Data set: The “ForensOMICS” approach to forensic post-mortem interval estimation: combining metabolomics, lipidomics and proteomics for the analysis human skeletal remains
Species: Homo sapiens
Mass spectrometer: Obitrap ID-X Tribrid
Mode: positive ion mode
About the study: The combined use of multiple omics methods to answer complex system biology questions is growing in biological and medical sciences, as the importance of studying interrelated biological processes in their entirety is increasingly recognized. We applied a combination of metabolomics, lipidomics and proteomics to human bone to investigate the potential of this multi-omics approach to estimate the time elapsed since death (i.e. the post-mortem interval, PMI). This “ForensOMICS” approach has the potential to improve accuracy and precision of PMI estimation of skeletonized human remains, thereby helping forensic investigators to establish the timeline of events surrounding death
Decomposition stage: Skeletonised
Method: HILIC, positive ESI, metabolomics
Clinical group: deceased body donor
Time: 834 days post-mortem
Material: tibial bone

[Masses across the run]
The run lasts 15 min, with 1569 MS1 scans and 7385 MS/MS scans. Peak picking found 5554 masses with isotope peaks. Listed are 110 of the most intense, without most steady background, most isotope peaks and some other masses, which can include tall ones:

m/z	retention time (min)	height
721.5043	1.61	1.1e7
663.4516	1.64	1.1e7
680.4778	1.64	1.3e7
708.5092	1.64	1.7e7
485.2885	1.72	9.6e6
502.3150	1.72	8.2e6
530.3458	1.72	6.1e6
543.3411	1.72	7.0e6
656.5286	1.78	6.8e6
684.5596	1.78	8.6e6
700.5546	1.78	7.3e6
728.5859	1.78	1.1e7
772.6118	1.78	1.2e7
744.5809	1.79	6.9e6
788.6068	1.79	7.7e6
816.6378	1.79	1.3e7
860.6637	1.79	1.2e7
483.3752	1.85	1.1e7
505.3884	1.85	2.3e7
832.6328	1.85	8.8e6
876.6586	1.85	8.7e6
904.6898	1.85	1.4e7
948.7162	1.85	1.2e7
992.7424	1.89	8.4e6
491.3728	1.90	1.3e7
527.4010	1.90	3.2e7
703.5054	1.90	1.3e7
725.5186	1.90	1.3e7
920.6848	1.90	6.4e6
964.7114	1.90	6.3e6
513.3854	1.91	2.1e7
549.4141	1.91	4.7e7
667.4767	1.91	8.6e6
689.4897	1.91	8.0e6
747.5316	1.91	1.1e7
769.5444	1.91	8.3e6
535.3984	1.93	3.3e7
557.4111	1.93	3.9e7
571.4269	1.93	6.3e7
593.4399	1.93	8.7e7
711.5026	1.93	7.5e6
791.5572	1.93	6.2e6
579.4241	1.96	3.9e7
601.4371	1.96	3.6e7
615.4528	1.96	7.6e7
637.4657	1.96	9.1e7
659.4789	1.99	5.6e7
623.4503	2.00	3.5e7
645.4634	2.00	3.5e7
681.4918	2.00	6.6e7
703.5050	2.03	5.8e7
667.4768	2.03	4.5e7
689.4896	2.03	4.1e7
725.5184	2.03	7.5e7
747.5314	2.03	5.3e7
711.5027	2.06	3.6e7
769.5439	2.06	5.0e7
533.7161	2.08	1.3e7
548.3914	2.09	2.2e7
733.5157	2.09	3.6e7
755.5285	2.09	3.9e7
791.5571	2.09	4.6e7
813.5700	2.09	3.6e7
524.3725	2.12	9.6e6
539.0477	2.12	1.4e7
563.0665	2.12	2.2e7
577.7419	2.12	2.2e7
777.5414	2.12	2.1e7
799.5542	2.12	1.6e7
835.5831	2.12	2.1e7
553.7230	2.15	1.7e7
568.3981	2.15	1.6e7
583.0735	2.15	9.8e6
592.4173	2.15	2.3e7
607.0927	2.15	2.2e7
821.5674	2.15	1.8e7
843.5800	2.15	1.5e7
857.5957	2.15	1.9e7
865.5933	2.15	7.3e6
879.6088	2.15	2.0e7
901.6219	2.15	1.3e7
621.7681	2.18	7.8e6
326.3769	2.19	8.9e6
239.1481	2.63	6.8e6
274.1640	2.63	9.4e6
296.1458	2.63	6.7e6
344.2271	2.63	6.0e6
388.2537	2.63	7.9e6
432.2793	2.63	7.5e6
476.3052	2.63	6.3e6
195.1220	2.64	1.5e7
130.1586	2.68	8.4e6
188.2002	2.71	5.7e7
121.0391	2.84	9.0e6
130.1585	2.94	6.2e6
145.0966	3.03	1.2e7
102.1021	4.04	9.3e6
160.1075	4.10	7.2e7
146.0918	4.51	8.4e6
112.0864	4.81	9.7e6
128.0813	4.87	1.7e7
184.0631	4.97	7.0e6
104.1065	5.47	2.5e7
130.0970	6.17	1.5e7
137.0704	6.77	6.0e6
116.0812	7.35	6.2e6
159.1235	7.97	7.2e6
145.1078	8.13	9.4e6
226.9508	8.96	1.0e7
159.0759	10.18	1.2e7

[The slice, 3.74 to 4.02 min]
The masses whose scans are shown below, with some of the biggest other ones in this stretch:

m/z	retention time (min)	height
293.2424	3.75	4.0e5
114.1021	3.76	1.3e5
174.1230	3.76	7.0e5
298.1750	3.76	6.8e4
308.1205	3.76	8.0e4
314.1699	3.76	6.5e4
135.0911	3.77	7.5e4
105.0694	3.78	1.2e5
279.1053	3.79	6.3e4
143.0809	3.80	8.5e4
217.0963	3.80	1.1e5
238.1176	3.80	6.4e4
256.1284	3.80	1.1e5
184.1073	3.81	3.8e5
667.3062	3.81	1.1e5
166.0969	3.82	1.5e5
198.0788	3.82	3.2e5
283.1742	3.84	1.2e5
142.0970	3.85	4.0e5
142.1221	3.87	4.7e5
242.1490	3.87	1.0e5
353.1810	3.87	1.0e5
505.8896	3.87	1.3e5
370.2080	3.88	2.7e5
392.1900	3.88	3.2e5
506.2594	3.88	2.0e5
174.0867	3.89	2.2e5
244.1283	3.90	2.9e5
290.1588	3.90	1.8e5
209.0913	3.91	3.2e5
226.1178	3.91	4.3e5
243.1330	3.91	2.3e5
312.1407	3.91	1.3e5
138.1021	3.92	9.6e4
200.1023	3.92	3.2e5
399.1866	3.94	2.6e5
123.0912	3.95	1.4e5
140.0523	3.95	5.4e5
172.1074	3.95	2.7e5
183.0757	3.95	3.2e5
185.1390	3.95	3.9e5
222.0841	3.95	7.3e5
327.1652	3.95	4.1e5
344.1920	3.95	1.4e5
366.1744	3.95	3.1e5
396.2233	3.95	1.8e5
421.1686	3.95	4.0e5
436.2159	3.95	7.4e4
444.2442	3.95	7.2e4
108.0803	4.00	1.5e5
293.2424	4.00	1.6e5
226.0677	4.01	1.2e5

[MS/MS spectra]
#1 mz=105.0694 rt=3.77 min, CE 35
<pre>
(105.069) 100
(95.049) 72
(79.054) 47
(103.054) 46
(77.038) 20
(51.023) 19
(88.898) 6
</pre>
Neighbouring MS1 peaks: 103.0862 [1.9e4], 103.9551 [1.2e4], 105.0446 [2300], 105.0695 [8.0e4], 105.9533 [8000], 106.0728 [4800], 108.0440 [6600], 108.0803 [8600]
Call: Composition C8H9+; not identified further.

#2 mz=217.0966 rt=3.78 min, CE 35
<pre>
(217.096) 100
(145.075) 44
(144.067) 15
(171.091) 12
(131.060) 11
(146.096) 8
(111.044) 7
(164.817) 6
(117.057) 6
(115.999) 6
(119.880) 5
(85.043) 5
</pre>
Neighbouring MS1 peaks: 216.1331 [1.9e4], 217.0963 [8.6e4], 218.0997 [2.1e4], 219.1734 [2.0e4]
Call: C12H13N2O2+; most likely C12H12N2O2 as [M+H]+. No structure assigned.
Peak formulas, by exact mass:
111.044 = C6H7O2+ (loss of C6H6N2)
117.057 = C8H7N+•
131.060 = C8H7N2+ (loss of C4H6O2)
144.067 = C9H8N2+•
145.075 = C9H9N2+ (loss of C3H4O2)
146.096 = C10H12N+ (loss of C2HNO2)
171.091 = C11H11N2+ (loss of CH2O2)
217.096 = C12H13N2O2+ precursor

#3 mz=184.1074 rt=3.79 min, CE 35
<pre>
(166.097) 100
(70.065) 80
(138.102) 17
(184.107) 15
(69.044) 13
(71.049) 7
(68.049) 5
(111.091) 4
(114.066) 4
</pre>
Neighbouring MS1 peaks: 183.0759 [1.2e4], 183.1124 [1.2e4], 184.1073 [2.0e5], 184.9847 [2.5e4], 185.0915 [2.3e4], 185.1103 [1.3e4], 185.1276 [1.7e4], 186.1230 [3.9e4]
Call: Composition C8H14N3O2+; not identified further.
Peak formulas, by exact mass:
68.049 = C4H6N+ (loss of C4H8N2O2)
69.044 = C3H5N2+ (loss of C5H9NO2)
70.065 = C4H8N+ (loss of C4H6N2O2)
71.049 = C4H7O+ (loss of C4H7N3O)
111.091 = C6H11N2+ (loss of C2H3NO2)
114.066 = C4H8N3O+ (loss of C4H6O)
138.102 = C7H12N3+ (loss of CH2O2)
166.097 = C8H12N3O+ (loss of H2O)
184.107 = C8H14N3O2+ precursor

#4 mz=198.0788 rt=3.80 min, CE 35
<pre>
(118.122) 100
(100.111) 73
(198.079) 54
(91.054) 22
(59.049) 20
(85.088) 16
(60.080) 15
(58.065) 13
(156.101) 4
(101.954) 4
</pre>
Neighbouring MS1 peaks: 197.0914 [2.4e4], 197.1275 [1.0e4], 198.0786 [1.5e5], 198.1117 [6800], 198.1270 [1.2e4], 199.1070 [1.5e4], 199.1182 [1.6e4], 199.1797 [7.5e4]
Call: Ion formula probably C6H16NO4S+. Likely class: Organic sulfuric acids and derivatives.
Peak formulas, by exact mass:
58.065 = C3H8N+ (loss of C3H8O4S)
59.049 = C3H7O+ (loss of C3H9NO3S)
60.080 = C3H10N+ (loss of C3H6O4S)
100.111 = C6H14N+ (loss of H2O4S)
118.122 = C6H16NO+ (loss of SO3)
198.079 = C6H16NO4S+ precursor
Structure candidates for C6H16NO4S [M]+, most likely first:
CC(C[N+](C)(C)C)OS(=O)(=O)O (in silico), p=0.21
other, p=0.79

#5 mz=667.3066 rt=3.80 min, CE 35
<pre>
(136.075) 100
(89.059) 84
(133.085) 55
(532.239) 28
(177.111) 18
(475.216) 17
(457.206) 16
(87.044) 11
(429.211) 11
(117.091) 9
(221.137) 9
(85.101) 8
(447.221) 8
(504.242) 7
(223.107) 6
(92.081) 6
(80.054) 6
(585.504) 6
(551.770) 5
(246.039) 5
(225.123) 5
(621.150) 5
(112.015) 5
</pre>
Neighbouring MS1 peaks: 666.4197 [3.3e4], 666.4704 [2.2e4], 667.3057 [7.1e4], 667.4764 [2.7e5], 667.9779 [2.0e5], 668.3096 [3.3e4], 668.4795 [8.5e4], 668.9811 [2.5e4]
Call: Ion formula probably C28H48N6NaO9S+. The call may need more than this one scan. The spectrum may be mixed.
Peak formulas, by exact mass:
85.101 = C6H13+
87.044 = C4H7O2+
89.059 = C4H9O2+
117.091 = C6H13O2+
133.085 = C6H13O3+
136.075 = C8H10NO+
177.111 = C8H17O4+
221.137 = C10H21O5+
223.107 = C11H15N2O3+
225.123 = C11H17N2O3+

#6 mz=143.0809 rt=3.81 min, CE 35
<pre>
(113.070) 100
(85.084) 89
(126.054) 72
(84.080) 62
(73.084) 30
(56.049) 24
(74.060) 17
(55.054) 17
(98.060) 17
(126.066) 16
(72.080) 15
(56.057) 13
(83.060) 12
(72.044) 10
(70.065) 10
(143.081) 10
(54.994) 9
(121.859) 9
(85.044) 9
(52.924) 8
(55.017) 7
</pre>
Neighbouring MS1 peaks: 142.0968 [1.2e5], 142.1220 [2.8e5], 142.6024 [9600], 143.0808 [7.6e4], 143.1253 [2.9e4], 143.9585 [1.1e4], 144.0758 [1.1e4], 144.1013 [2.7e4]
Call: Composition C6H11N2O2+; not identified further.
Peak formulas, by exact mass:
55.017 = C3H3O+ (loss of C3H8N2O)
55.054 = C4H7+ (loss of C2H4N2O2)
56.049 = C3H6N+ (loss of C3H5NO2)
70.065 = C4H8N+ (loss of C2H3NO2)
72.044 = C3H6NO+ (loss of C3H5NO)
72.080 = C4H10N+ (loss of C2HNO2)
74.060 = C3H8NO+ (loss of C3H3NO)
83.060 = C4H7N2+ (loss of C2H4O2)
84.080 = C5H10N+ (loss of CHNO2)
98.060 = C5H8NO+ (loss of CH3NO)
113.070 = C5H9N2O+ (loss of CH2O)
126.054 = C6H8NO2+ (loss of NH3)
143.081 = C6H11N2O2+ precursor

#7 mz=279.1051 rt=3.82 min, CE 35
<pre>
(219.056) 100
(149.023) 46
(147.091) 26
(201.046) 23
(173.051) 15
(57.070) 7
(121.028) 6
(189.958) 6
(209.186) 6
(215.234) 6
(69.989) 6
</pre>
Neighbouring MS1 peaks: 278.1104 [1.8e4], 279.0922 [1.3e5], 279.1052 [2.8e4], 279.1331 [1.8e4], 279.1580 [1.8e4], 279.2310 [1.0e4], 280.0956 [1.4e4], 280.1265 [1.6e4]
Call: No confident match or formula. The spectrum may be mixed.

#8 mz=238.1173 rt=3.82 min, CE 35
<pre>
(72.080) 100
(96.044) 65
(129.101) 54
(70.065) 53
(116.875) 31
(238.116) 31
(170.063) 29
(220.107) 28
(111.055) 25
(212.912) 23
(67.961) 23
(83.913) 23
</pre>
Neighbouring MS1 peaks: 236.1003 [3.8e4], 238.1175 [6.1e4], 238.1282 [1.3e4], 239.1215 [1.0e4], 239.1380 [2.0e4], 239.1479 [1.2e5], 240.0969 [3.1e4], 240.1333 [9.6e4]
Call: Ion formula probably C11H16N3O3+. Another ion of the same compound would help confirm this.
Peak formulas, by exact mass:
70.065 = C4H8N+ (loss of C7H8N2O3)
72.080 = C4H10N+ (loss of C7H6N2O3)
96.044 = C5H6NO+ (loss of C6H10N2O2)
111.055 = C5H7N2O+ (loss of C6H9NO2)
129.101 = C6H13N2O+ (loss of C5H3NO2)
220.107 = C11H14N3O2+ (loss of H2O)
238.116 = C11H16N3O3+ precursor

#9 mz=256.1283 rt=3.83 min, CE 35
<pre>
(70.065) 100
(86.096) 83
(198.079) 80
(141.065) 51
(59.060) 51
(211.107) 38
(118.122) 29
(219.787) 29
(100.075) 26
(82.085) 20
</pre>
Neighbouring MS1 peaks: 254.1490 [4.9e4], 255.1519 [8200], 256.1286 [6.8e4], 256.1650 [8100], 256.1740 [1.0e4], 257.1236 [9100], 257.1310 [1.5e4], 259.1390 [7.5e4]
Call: Ion formula probably C11H18N3O4+.
Peak formulas, by exact mass:
59.060 = C2H7N2+ (loss of C9H11NO4)
70.065 = C4H8N+ (loss of C7H10N2O4)
86.096 = C5H12N+ (loss of C6H6N2O4)
100.075 = C5H10NO+ (loss of C6H8N2O3)
141.065 = C6H9N2O2+ (loss of C5H9NO2)
211.107 = C10H15N2O3+ (loss of CH3NO)

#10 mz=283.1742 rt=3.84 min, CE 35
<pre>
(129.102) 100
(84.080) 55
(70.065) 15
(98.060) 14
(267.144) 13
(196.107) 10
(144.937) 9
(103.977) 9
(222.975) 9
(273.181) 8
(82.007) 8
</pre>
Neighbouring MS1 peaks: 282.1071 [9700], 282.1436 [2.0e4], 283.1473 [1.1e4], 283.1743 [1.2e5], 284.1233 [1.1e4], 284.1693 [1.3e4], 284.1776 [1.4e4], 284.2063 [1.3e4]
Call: Not annotated.

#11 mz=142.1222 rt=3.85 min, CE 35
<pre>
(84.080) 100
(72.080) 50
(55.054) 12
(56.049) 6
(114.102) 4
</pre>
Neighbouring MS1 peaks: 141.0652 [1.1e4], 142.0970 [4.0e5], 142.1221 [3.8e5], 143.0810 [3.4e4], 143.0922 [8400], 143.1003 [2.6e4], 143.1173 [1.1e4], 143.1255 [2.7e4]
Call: Composition C8H16NO+; not identified further. Possibly formed in the source.
Peak formulas, by exact mass:
55.054 = C4H7+ (loss of C4H9NO)
56.049 = C3H6N+ (loss of C5H10O)
72.080 = C4H10N+ (loss of C4H6O)
84.080 = C5H10N+ (loss of C3H6O)

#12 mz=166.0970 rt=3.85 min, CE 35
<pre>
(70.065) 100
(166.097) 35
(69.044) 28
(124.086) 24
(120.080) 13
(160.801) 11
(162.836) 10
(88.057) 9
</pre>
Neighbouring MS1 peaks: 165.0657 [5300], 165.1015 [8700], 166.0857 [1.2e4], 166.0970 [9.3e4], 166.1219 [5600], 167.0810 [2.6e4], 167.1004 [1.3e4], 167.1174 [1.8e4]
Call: Appears at about the same time as scan 3, whose fragments include this mass, so it may be a piece formed before the scan. Going by this scan only: Composition C8H12N3O+; not identified further.
Peak formulas, by exact mass:
69.044 = C3H5N2+ (loss of C5H7NO)
70.065 = C4H8N+ (loss of C4H4N2O)
124.086 = C6H10N3+ (loss of C2H2O)
166.097 = C8H12N3O+ precursor

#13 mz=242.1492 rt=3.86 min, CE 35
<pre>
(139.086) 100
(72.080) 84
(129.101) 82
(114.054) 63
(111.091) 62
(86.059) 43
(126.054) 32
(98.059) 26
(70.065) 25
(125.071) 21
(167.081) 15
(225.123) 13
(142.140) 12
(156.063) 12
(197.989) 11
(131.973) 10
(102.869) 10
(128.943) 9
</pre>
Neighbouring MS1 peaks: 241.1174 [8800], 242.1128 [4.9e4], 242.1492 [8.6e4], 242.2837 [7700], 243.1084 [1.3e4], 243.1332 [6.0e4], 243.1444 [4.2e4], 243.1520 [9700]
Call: Ion formula probably C11H20N3O3+. Likely class: Carboxylic acids and derivatives.
Peak formulas, by exact mass:
70.065 = C4H8N+ (loss of C7H12N2O3)
72.080 = C4H10N+ (loss of C7H10N2O3)
86.059 = C4H8NO+ (loss of C7H12N2O2)
98.059 = C5H8NO+ (loss of C6H12N2O2)
111.091 = C6H11N2+ (loss of C5H9NO3)
114.054 = C5H8NO2+ (loss of C6H12N2O)
125.071 = C6H9N2O+ (loss of C5H11NO2)
126.054 = C6H8NO2+ (loss of C5H12N2O)
129.101 = C6H13N2O+ (loss of C5H7NO2)
139.086 = C7H11N2O+ (loss of C4H9NO2)
167.081 = C8H11N2O2+ (loss of C3H9NO)
225.123 = C11H17N2O3+ (loss of NH3)

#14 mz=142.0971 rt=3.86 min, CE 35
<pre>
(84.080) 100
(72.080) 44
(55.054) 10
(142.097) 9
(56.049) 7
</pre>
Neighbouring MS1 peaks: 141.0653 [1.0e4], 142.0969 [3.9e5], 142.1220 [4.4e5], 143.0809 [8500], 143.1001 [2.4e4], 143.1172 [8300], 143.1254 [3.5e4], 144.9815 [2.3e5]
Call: C6H12N3O+; most likely C6H11N3O as [M+H]+. No structure assigned. The spectrum may be mixed.
Peak formulas, by exact mass:
55.054 = C4H7+ (loss of C2H5N3O)
56.049 = C3H6N+ (loss of C3H6N2O)
72.080 = C4H10N+ (loss of C2H2N2O)
84.080 = C5H10N+ (loss of CH2N2O)
142.097 = C6H12N3O+ precursor
Structure candidates for C6H11N3O [M+H]+, most likely first:
2-amino-4-propan-2-yl-1,4-dihydroimidazol-5-one, CC(C)C1N=C(N)NC1=O, p=0.04
2-amino-4-propyl-1,4-dihydroimidazol-5-one, CCCC1N=C(N)NC1=O, p=0.03
4-amino-5-ethyl-5-methyl-1H-imidazol-2-one, CCC1(C)NC(=O)N=C1N, p=0.03
2-amino-4-ethyl-4-methyl-1H-imidazol-5-one, CCC1(C)N=C(N)NC1=O, p=0.03
other, p=0.87

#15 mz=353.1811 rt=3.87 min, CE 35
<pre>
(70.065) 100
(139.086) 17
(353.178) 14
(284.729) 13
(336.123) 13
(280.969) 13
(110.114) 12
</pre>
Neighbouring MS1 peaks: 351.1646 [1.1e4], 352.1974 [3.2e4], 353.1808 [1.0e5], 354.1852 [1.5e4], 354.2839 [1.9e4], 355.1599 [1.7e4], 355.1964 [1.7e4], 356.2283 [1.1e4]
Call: Tentative formulas, best first: C16H25N4O5+ 0.10.

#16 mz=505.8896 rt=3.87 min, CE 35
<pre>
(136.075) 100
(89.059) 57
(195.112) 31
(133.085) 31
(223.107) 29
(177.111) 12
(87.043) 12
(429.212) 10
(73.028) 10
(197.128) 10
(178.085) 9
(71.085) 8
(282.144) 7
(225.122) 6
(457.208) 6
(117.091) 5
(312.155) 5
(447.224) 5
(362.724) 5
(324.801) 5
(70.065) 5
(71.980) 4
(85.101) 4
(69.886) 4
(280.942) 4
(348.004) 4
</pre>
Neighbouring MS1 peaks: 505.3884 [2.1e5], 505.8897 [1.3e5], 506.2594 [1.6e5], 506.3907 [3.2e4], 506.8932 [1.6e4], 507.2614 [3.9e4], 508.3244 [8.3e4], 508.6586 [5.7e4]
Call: Not annotated. The spectrum may be mixed.

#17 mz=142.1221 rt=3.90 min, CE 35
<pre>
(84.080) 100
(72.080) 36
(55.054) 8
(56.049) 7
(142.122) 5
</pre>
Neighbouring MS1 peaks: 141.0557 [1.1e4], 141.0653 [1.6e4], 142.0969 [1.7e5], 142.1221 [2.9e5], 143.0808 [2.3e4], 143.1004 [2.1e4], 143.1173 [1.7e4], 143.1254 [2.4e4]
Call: Composition C8H16NO+; not identified further. Possibly formed in the source.
Peak formulas, by exact mass:
55.054 = C4H7+ (loss of C4H9NO)
56.049 = C3H6N+ (loss of C5H10O)
72.080 = C4H10N+ (loss of C4H6O)
84.080 = C5H10N+ (loss of C3H6O)
142.122 = C8H16NO+ precursor

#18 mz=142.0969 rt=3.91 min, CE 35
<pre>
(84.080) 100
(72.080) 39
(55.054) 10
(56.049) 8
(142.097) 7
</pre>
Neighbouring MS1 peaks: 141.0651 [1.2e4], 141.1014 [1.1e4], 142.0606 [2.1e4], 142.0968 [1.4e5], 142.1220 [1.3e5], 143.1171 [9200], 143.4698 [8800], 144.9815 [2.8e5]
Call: C6H12N3O+; most likely C6H11N3O as [M+H]+. No structure assigned. The spectrum may be mixed.
Peak formulas, by exact mass:
55.054 = C4H7+ (loss of C2H5N3O)
56.049 = C3H6N+ (loss of C3H6N2O)
72.080 = C4H10N+ (loss of C2H2N2O)
84.080 = C5H10N+ (loss of CH2N2O)
142.097 = C6H12N3O+ precursor
Structure candidates for C6H11N3O [M+H]+, most likely first:
2-amino-4-propan-2-yl-1,4-dihydroimidazol-5-one, CC(C)C1N=C(N)NC1=O, p=0.04
2-amino-4-propyl-1,4-dihydroimidazol-5-one, CCCC1N=C(N)NC1=O, p=0.03
4-amino-5-ethyl-5-methyl-1H-imidazol-2-one, CCC1(C)NC(=O)N=C1N, p=0.03
2-amino-4-ethyl-4-methyl-1H-imidazol-5-one, CCC1(C)N=C(N)NC1=O, p=0.03
other, p=0.87

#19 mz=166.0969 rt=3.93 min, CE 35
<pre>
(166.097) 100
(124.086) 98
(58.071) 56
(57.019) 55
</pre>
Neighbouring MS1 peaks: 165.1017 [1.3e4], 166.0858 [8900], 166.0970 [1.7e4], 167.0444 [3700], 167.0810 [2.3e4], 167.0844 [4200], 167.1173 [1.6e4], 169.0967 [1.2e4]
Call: Elutes with scan 3, whose fragments include this mass, so it may be a piece formed before the scan. Without that clue: Ion formula probably C8H12N3O+.

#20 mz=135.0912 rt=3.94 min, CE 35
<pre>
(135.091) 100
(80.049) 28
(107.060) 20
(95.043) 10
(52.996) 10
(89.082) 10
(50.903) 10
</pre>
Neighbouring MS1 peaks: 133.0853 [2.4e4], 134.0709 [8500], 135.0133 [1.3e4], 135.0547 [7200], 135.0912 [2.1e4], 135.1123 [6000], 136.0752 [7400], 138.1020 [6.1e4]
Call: C8H11N2+; most likely C8H10N2 as [M+H]+. No structure assigned.
Peak formulas, by exact mass:
80.049 = C5H6N+ (loss of C3H5N)
107.060 = C6H7N2+ (loss of C2H4)
135.091 = C8H11N2+ precursor
Structure candidates for C8H10N2 [M+H]+, most likely first:
6,7-Dihydro-5-methyl-5H-cyclopenta[b]pyrazine, CC1CCc2nccnc21, p=0.36
3-ethyl-5-methyl-3H-pyrrole-2-carbonitrile, CCC1C=C(C)N=C1C#N, p=0.03
other, p=0.61

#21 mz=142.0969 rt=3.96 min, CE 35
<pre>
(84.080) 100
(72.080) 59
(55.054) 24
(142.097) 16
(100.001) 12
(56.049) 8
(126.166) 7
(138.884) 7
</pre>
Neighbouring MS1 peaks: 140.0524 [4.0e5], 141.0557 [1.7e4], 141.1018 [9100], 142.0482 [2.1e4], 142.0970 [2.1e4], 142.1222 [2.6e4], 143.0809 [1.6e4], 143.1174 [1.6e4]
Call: C6H12N3O+; most likely C6H11N3O as [M+H]+. No structure assigned. The spectrum may be mixed.
Peak formulas, by exact mass:
55.054 = C4H7+ (loss of C2H5N3O)
56.049 = C3H6N+ (loss of C3H6N2O)
72.080 = C4H10N+ (loss of C2H2N2O)
84.080 = C5H10N+ (loss of CH2N2O)
142.097 = C6H12N3O+ precursor
Structure candidates for C6H11N3O [M+H]+, most likely first:
2-amino-4-propan-2-yl-1,4-dihydroimidazol-5-one, CC(C)C1N=C(N)NC1=O, p=0.04
2-amino-4-propyl-1,4-dihydroimidazol-5-one, CCCC1N=C(N)NC1=O, p=0.03
4-amino-5-ethyl-5-methyl-1H-imidazol-2-one, CCC1(C)NC(=O)N=C1N, p=0.03
2-amino-4-ethyl-4-methyl-1H-imidazol-5-one, CCC1(C)N=C(N)NC1=O, p=0.03
other, p=0.87

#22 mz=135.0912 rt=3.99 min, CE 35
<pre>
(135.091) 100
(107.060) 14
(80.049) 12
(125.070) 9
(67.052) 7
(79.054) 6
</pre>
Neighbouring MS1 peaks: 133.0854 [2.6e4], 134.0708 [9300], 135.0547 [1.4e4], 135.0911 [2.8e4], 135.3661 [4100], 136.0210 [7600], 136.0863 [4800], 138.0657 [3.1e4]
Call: C8H11N2+; most likely C8H10N2 as [M+H]+. No structure assigned.
Peak formulas, by exact mass:
79.054 = C6H7+ (loss of C2H4N2)
80.049 = C5H6N+ (loss of C3H5N)
107.060 = C6H7N2+ (loss of C2H4)
135.091 = C8H11N2+ precursor
Structure candidates for C8H10N2 [M+H]+, most likely first:
5,6,7,8-tetrahydroquinoxaline, c1cnc2c(n1)CCCC2, p=0.41
2-Methyl-6,7-dihydro-5H-cyclopentapyrazine, Cc1cnc2c(n1)CCC2, p=0.13
1-azabicyclo[2.2.2]oct-2-ene-3-carbonitrile, N#CC1=CN2CCC1CC2, p=0.04
other, p=0.42

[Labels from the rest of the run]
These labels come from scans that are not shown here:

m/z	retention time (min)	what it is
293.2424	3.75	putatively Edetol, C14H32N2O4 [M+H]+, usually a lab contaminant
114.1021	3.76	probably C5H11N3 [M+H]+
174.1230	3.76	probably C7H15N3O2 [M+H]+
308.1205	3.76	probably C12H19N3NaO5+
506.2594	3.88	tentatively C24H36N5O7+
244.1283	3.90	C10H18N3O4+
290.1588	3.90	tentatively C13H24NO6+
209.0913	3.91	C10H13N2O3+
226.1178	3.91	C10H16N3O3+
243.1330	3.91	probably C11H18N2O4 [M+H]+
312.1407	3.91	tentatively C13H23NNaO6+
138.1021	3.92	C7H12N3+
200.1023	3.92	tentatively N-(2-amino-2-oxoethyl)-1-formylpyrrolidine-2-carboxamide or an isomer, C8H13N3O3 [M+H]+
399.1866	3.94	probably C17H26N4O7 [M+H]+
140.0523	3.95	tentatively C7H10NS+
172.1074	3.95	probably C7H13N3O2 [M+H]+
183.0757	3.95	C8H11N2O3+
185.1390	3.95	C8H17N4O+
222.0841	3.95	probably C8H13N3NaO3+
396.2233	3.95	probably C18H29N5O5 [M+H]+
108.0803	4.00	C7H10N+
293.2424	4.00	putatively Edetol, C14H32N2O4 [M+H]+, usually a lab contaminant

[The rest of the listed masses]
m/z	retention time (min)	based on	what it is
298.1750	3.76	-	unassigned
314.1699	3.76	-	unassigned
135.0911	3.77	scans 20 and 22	probably C8H10N2 [M+H]+
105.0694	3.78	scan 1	probably C8H9+
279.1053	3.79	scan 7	unassigned
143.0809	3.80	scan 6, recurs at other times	C6H11N2O2+ (perhaps background, or a peak's tail)
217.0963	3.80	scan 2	probably C12H12N2O2 [M+H]+
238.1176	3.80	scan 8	tentatively C11H16N3O3+
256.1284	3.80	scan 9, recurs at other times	tentatively C11H18N3O4+ (perhaps background, or a peak's tail)
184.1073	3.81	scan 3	C8H14N3O2+
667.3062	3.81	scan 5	tentatively C28H48N6NaO9S+ (the spectrum may be mixed)
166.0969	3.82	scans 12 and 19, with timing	C8H12N3O+, probably an in-source fragment of the molecule that gives 184.1073 (C8H14N3O2+)
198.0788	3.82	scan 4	tentatively C6H16NO4S+
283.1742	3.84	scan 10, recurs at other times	unassigned (perhaps background, or a peak's tail)
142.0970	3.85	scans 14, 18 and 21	probably C6H11N3O [M+H]+ (the spectrum may be mixed)
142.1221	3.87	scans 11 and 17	C8H16NO+
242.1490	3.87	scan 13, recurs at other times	tentatively C11H20N3O3+ (perhaps background, or a peak's tail)
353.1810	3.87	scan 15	unassigned
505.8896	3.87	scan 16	unassigned
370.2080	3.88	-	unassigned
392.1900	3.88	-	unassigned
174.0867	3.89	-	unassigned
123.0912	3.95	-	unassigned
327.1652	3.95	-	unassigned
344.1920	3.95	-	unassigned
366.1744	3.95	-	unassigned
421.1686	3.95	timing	probably [M+Na]+ of the molecule that gives 399.1866 (C17H26N4O7)
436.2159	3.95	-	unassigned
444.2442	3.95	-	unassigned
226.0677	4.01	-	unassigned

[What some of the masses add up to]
- At 3.94 min, 2 masses probably come from one molecule, C17H26N4O7: 399.1866 [M+H]+ and 421.1686 [M+Na]+.